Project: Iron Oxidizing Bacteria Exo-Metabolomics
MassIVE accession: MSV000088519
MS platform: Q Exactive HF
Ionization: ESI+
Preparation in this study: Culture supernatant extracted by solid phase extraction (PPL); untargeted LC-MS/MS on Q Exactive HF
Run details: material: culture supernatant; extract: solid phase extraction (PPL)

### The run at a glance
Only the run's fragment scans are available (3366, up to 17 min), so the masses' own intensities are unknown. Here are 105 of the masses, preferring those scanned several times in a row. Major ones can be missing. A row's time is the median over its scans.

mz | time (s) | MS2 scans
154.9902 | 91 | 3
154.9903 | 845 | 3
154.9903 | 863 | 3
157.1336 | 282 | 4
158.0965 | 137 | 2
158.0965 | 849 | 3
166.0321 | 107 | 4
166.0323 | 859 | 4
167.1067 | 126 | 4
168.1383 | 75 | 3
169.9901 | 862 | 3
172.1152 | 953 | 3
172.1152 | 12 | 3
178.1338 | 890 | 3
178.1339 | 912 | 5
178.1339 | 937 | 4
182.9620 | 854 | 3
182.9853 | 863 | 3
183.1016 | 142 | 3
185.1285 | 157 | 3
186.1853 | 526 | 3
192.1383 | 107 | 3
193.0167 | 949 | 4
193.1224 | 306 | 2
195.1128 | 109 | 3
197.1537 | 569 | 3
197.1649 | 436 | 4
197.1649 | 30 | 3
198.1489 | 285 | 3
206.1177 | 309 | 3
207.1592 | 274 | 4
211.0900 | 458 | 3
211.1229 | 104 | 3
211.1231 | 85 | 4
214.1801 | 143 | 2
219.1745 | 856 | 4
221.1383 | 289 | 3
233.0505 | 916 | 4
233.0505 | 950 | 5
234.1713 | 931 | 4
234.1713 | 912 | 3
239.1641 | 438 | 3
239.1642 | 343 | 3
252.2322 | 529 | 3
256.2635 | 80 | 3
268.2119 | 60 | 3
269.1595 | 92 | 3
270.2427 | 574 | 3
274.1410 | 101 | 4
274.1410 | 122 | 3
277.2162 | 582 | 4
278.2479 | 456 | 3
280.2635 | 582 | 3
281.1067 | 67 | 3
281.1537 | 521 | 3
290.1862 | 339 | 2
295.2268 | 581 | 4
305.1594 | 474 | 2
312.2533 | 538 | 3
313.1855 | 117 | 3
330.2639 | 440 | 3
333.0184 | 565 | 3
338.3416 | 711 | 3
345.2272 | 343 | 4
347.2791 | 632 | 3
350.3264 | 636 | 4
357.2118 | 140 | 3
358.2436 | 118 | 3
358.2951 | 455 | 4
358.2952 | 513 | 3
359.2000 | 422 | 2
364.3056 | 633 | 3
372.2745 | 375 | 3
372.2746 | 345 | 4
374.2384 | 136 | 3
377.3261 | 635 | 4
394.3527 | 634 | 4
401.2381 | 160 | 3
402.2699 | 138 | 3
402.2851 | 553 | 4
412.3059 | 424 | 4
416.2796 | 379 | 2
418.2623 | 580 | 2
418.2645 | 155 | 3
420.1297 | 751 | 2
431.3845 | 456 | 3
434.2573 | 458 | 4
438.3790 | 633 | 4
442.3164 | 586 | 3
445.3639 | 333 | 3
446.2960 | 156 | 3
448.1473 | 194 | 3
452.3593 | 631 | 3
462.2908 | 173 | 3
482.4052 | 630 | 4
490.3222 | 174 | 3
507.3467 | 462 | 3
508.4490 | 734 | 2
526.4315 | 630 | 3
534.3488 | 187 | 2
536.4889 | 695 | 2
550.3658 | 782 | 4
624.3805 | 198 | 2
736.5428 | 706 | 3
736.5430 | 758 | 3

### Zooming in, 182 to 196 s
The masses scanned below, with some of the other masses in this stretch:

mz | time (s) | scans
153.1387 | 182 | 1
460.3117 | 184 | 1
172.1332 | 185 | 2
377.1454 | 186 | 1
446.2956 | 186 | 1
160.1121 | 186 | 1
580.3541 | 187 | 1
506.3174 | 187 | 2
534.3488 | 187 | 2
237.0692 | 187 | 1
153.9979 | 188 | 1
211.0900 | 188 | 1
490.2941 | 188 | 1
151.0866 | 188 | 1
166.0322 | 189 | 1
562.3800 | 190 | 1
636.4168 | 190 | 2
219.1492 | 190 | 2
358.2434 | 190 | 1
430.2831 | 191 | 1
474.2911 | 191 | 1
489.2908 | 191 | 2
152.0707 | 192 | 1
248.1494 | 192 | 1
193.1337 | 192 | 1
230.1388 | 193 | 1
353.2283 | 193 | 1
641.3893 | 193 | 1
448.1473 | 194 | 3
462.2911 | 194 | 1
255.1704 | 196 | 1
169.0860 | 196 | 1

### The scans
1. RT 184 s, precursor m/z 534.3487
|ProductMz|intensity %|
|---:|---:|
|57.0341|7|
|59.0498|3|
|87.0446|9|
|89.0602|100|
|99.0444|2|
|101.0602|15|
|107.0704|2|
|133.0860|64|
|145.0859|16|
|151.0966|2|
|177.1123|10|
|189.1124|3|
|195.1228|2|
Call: Likely formula C23H48O12 ([M+NH4]+, ion C23H52NO12+).
Fragment ions:
57.0341 C3H5O+
87.0446 C4H7O2+
89.0602 C4H9O2+
101.0602 C5H9O2+
133.0860 C6H13O3+
145.0859 C7H13O3+
177.1123 C8H17O4+
Possible structures for C23H48O12 [M+NH4]+ (probability):
COCCOCCOCCOCCOCCOCCOCCOCCOCCOCCOCCO: 0.17
CC(O)COCCOCCOCCOCCOCCOCCOCCOCCOCCOCCO: 0.08
other: 0.75

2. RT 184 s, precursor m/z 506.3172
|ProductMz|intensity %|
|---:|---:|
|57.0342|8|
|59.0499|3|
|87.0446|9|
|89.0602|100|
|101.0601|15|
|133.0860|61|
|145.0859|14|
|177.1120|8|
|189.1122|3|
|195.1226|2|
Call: Likely formula C21H44O12 ([M+NH4]+, ion C21H48NO12+).
Fragment ions:
57.0342 C3H5O+
87.0446 C4H7O2+
89.0602 C4H9O2+
101.0601 C5H9O2+
133.0860 C6H13O3+
145.0859 C7H13O3+
177.1120 C8H17O4+
Possible structures for C21H44O12 [M+NH4]+ (probability):
OCCOCCOCCOCCOCCOCC(O)COCCOCCOCCOCCO (in silico): 0.06
OCCOCCOCCOCCOCCOCCOCC(O)COCCOCCOCCO (in silico): 0.06
other: 0.88

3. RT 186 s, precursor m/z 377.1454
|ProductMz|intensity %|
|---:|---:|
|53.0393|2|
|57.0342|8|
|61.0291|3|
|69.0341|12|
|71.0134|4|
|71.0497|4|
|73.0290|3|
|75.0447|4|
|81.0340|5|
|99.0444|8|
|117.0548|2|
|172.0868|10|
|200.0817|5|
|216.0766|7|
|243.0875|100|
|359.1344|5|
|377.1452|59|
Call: Riboflavin, C17H20N4O6, [M+H]+, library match (level 2). SMILES Cc1cc2nc3c(=O)[nH]c(=O)nc-3n(CC(O)C(O)C(O)CO)c2cc1C. Belongs to Organoheterocyclic compounds / Pteridines and derivatives.
Fragment ions:
53.0393 C4H5+
57.0342 C3H5O+
61.0291 C2H5O2+
69.0341 C4H5O+
71.0134 C3H3O2+
71.0497 C4H7O+
73.0290 C3H5O2+
75.0447 C3H7O2+
81.0340 C5H5O+
99.0444 C5H7O2+
117.0548 C5H9O3+
172.0868 C10H10N3+
200.0817 C11H10N3O+
216.0766 C11H10N3O2+
377.1452 precursor

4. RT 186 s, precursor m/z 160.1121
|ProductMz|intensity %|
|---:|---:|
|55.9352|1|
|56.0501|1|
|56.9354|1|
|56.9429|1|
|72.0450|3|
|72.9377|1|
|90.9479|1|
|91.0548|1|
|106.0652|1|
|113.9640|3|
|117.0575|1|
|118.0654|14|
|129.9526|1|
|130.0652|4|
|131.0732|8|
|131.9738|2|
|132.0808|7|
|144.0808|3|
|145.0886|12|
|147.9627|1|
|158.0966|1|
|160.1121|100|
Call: Ion formula C11H14N+; adduct and structure open.
Fragment ions:
56.0501 C3H6N+
91.0548 C7H7+ (C4H7N lost)
106.0652 C7H8N+ (C4H6 lost)
118.0654 C8H8N+ (C3H6 lost)
130.0652 C9H8N+ (C2H6 lost)
131.0732 C9H9N+•
132.0808 C9H10N+ (C2H4 lost)
144.0808 C10H10N+ (CH4 lost)
145.0886 C10H11N+•
160.1121 precursor

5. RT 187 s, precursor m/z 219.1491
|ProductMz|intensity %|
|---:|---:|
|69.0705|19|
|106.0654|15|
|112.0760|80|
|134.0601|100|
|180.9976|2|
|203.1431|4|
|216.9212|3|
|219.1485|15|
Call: Likely formula C13H18N2O ([M+H]+, ion C13H19N2O+).
Fragment ions:
69.0705 C5H9+
106.0654 C7H8N+
112.0760 C6H10NO+
134.0601 C8H8NO+ (C5H11N lost)
219.1485 precursor
Possible structures for C13H18N2O [M+H]+ (probability):
N-methyl-N-phenylpiperidine-1-carboxamide, CN(C(=O)N1CCCCC1)c1ccccc1: 0.17
other: 0.83

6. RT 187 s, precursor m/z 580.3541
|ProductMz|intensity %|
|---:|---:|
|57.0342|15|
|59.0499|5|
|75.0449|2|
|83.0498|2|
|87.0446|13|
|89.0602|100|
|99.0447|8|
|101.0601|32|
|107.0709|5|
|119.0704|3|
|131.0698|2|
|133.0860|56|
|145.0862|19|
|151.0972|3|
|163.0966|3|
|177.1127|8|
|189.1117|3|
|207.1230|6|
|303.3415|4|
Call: Likely formula C24H50O14 ([M+NH4]+, ion C24H54NO14+).
Fragment ions:
57.0342 C3H5O+
59.0499 C3H7O+
87.0446 C4H7O2+
89.0602 C4H9O2+
99.0447 C5H7O2+
101.0601 C5H9O2+
107.0709 C4H11O3+
133.0860 C6H13O3+
145.0862 C7H13O3+
177.1127 C8H17O4+
207.1230 C9H19O5+
Possible structures for C24H50O14 [M+NH4]+ (probability):
OCCOCCOCCOCCOCC(O)COCCOCC(O)COCCOCCOCCOCCO (in silico): 0.12
other: 0.88

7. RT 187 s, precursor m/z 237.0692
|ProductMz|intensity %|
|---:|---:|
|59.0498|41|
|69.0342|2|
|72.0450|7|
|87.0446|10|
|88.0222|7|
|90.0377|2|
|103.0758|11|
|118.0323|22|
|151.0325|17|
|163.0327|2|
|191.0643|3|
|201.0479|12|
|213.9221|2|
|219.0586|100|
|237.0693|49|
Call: Likely formula C11H12N2O2S ([M+H]+, ion C11H13N2O2S+).
Fragment ions:
59.0498 C3H7O+
72.0450 C3H6NO+
87.0446 C4H7O2+
88.0222 C3H6NS+
118.0323 C4H8NOS+
151.0325 C7H7N2S+ (C4H6O2 lost)
201.0479 C11H9N2S+ (2 H2O lost)
219.0586 C11H11N2OS+ (H2O lost)
237.0693 precursor
Possible structures for C11H12N2O2S [M+H]+ (probability):
4-(1,3-benzothiazol-2-ylamino)butanoic acid, O=C(O)CCCNc1nc2ccccc2s1: 0.17
other: 0.83

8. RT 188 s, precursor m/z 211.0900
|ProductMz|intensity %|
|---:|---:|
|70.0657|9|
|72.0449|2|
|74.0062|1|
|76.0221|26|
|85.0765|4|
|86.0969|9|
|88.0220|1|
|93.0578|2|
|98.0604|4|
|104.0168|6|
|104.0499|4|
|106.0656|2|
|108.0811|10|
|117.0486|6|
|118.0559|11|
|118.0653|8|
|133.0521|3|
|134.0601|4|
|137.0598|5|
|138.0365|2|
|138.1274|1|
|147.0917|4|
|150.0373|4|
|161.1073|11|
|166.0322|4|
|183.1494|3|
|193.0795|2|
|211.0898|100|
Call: Ion formula C10H15N2OS+; adduct and structure open.
Fragment ions:
70.0657 C4H8N+
72.0449 C3H6NO+
74.0062 C2H4NS+
76.0221 C2H6NS+
85.0765 C4H9N2+
86.0969 C5H12N+
88.0220 C3H6NS+
98.0604 C5H8NO+
104.0168 C3H6NOS+
104.0499 C7H6N+
106.0656 C7H8N+
108.0811 C7H10N+
117.0486 C4H9N2S+ (C6H6O lost)
118.0653 C8H8N+ (C2H7NOS lost)
133.0521 C8H7NO+•
134.0601 C8H8NO+ (C2H7NS lost)
147.0917 C9H11N2+ (CH4OS lost)
150.0373 C8H8NS+ (C2H7NO lost)
161.1073 C10H13N2+ (H2OS lost)
166.0322 C8H8NOS+ (C2H7N lost)
193.0795 C10H13N2S+ (H2O lost)
211.0898 precursor

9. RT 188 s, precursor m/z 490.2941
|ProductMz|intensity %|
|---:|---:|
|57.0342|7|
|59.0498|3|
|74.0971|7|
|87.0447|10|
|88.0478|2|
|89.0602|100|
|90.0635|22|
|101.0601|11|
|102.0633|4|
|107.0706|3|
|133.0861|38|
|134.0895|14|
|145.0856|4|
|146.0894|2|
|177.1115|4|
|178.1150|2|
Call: Ion formula C21H45O12+; adduct and structure open. The selected precursor is its M+1 isotope peak.

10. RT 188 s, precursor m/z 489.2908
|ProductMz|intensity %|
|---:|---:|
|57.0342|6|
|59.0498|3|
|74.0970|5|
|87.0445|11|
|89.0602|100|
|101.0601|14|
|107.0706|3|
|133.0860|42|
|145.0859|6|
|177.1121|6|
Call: Comes out with scan 2, and together they fit one molecule, C21H44O12, as [M+NH4]+ there and [M+H]+ here. The ion is then C21H45O12+.
Fragment ions:
57.0342 C3H5O+
87.0445 C4H7O2+
89.0602 C4H9O2+
101.0601 C5H9O2+
133.0860 C6H13O3+
145.0859 C7H13O3+
177.1121 C8H17O4+

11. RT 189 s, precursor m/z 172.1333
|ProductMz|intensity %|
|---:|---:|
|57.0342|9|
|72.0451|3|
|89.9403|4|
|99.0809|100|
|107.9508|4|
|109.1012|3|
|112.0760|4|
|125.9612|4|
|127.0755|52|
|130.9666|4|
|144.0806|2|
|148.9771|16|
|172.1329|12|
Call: Ion formula C9H18NO2+; adduct and structure open.
Fragment ions:
57.0342 C3H5O+
99.0809 C6H11O+ (C3H7NO lost)
112.0760 C6H10NO+ (C3H8O lost)
127.0755 C7H11O2+ (C2H7N lost)
172.1329 precursor

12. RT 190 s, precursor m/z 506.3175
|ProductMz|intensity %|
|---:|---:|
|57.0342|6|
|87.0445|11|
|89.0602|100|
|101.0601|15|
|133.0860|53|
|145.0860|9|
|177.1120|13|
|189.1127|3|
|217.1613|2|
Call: Likely formula C21H44O12 ([M+NH4]+, ion C21H48NO12+).
Fragment ions:
57.0342 C3H5O+
87.0445 C4H7O2+
89.0602 C4H9O2+
101.0601 C5H9O2+
133.0860 C6H13O3+
145.0860 C7H13O3+
177.1120 C8H17O4+
Possible structures for C21H44O12 [M+NH4]+ (probability):
OCCOCCOCCOCCOCCOCC(O)COCCOCCOCCOCCO (in silico): 0.06
OCCOCCOCCOCCOCCOCCOCC(O)COCCOCCOCCO (in silico): 0.06
other: 0.88

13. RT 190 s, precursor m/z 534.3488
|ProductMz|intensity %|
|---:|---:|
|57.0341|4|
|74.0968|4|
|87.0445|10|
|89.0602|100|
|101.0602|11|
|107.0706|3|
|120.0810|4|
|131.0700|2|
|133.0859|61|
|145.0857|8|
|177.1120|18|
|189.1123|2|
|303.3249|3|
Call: Likely formula C23H48O12 ([M+NH4]+, ion C23H52NO12+).
Fragment ions:
87.0445 C4H7O2+
89.0602 C4H9O2+
101.0602 C5H9O2+
133.0859 C6H13O3+
145.0857 C7H13O3+
177.1120 C8H17O4+
Possible structures for C23H48O12 [M+NH4]+ (probability):
COCCOCCOCCOCCOCCOCCOCCOCCOCCOCCOCCO: 0.17
CC(O)COCCOCCOCCOCCOCCOCCOCCOCCOCCOCCO: 0.08
other: 0.75

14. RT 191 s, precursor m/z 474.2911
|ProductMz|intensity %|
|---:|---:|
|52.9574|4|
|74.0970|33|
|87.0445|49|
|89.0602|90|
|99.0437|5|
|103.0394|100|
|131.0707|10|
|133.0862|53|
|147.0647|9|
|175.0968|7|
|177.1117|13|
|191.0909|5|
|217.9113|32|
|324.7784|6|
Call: Ion formula C20H44NO11+; adduct and structure open.
Fragment ions:
87.0445 C4H7O2+
89.0602 C4H9O2+
99.0437 C5H7O2+
103.0394 C4H7O3+
131.0707 C6H11O3+
133.0862 C6H13O3+
147.0647 C6H11O4+
175.0968 C8H15O4+
177.1117 C8H17O4+

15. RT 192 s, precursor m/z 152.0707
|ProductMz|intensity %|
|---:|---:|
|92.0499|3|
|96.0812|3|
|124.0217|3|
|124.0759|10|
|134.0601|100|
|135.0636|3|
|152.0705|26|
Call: Ion formula C8H10NO2+; adduct and structure open.
Fragment ions:
124.0759 C7H10NO+ (CO lost)
134.0601 C8H8NO+ (H2O lost)
152.0705 precursor

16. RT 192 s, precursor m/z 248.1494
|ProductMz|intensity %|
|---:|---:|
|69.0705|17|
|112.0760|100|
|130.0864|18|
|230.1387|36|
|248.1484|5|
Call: Likely formula C11H21NO5 ([M+H]+, ion C11H22NO5+). Class: Piperidines.
Fragment ions:
69.0705 C5H9+
112.0760 C6H10NO+
130.0864 C6H12NO2+
230.1387 C11H20NO4+ (H2O lost)
248.1484 precursor
Possible structures for C11H21NO5 [M+H]+ (probability):
O=C(OCC(CO)(CO)CO)N1CCCCC1 (in silico): 0.13
other: 0.87

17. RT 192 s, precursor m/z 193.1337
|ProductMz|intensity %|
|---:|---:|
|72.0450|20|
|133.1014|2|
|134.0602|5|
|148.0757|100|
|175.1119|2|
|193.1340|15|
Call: Likely formula C11H16N2O ([M+H]+, ion C11H17N2O+).
Fragment ions:
72.0450 C3H6NO+
134.0602 C8H8NO+ (C3H9N lost)
148.0757 C9H10NO+ (C2H7N lost)
193.1340 precursor

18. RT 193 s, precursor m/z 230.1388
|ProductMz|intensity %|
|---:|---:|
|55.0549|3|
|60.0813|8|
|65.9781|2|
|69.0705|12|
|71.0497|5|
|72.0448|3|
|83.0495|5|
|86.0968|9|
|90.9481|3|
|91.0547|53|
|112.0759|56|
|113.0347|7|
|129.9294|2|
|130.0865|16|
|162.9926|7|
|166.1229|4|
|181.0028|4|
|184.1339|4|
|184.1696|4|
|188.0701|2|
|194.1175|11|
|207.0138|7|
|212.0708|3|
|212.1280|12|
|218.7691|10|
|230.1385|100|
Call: Ion formula C11H20NO4+; adduct and structure open.
Fragment ions:
55.0549 C4H7+
60.0813 C3H10N+
69.0705 C5H9+
71.0497 C4H7O+
72.0448 C3H6NO+
83.0495 C5H7O+
86.0968 C5H12N+
91.0547 C7H7+
112.0759 C6H10NO+
130.0865 C6H12NO2+
166.1229 C10H16NO+ (CH2O2 + H2O lost)
184.1339 C10H18NO2+ (CH2O2 lost)
194.1175 C11H16NO2+ (2 H2O lost)
212.1280 C11H18NO3+ (H2O lost)
230.1385 precursor

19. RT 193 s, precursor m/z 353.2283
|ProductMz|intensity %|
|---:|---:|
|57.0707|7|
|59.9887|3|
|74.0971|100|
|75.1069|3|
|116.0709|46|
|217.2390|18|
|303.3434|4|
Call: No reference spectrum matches. Tentative formulas, best first: C15H33N2O7+, score 0.50. If C15H33N2O7+: peaks explained: 116.0709 C5H10NO2+, 74.0971 C4H12N+, 57.0707 C4H9+.

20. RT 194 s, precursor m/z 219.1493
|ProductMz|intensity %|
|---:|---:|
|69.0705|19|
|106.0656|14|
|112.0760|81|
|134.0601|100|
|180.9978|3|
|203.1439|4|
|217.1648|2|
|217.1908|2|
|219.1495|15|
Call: Likely formula C13H18N2O ([M+H]+, ion C13H19N2O+).
Fragment ions:
69.0705 C5H9+
106.0656 C7H8N+
112.0760 C6H10NO+
134.0601 C8H8NO+ (C5H11N lost)
219.1495 precursor
Possible structures for C13H18N2O [M+H]+ (probability):
N-methyl-N-phenylpiperidine-1-carboxamide, CN(C(=O)N1CCCCC1)c1ccccc1: 0.17
other: 0.83

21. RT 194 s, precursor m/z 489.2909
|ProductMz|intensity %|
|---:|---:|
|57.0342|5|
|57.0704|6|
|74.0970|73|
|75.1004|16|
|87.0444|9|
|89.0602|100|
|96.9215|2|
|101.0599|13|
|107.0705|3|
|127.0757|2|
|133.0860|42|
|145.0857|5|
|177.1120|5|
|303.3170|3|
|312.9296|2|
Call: Appears at about the same time as scan 2, and the two masses fit one molecule, C21H44O12, as [M+NH4]+ there and [M+H]+ here. That would make the ion C21H45O12+.
Fragment ions:
57.0342 C3H5O+
57.0704 C4H9+
87.0444 C4H7O2+
89.0602 C4H9O2+
101.0599 C5H9O2+
133.0860 C6H13O3+
145.0857 C7H13O3+
177.1120 C8H17O4+
Possible structures for C21H44O12 [M+H]+ (probability):
OCCOCCOCCOCCOCCOCCOCC(O)COCCOCCOCCO (in silico): 0.06
OCCOCCOCCOCCOCCOCC(O)COCCOCCOCCOCCO (in silico): 0.04
other: 0.90

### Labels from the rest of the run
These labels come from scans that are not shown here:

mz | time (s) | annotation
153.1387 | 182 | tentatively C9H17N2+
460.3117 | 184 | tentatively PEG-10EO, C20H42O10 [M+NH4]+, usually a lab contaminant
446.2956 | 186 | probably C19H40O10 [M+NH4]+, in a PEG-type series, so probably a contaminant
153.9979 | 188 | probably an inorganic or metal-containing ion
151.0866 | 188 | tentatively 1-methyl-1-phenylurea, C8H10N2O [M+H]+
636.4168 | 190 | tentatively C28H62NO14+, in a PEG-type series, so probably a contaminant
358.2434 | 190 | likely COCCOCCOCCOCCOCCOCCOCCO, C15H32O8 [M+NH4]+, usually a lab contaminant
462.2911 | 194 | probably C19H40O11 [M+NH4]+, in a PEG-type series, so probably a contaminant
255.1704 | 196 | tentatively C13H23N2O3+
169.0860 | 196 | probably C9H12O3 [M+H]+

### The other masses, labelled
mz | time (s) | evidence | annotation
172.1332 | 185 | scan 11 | C9H18NO2+
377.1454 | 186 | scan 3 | putatively Riboflavin, C17H20N4O6 [M+H]+
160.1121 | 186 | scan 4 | C11H14N+
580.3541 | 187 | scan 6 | probably C24H50O14 [M+NH4]+
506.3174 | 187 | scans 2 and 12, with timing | probably [M+NH4]+ of the molecule that gives 489.2908 (C21H44O12), in a PEG-type series, so probably a contaminant
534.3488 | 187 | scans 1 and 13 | probably C23H48O12 [M+NH4]+, in a PEG-type series, so probably a contaminant
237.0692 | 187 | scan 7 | probably C11H12N2O2S [M+H]+
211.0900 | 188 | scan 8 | C10H15N2OS+
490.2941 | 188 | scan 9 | perhaps an isotope peak of C21H45O12+
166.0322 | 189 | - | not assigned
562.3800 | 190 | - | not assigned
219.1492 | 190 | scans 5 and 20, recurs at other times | probably C13H18N2O [M+H]+ (perhaps background, or a peak's tail)
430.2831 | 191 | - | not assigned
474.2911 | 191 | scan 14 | C20H44NO11+
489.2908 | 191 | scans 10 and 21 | probably C21H44O12 [M+H]+, in a PEG-type series, so probably a contaminant
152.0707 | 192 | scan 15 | C8H10NO2+
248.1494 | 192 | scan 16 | probably C11H21NO5 [M+H]+
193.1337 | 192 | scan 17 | probably C11H16N2O [M+H]+
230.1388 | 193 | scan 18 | C11H20NO4+
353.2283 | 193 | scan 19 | not assigned
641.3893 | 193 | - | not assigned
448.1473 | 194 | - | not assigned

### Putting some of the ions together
- At 191 s, 2 masses probably come from one molecule, C21H44O12, in a PEG-type series, so probably a contaminant: 489.2908 [M+H]+ and 506.3174 [M+NH4]+.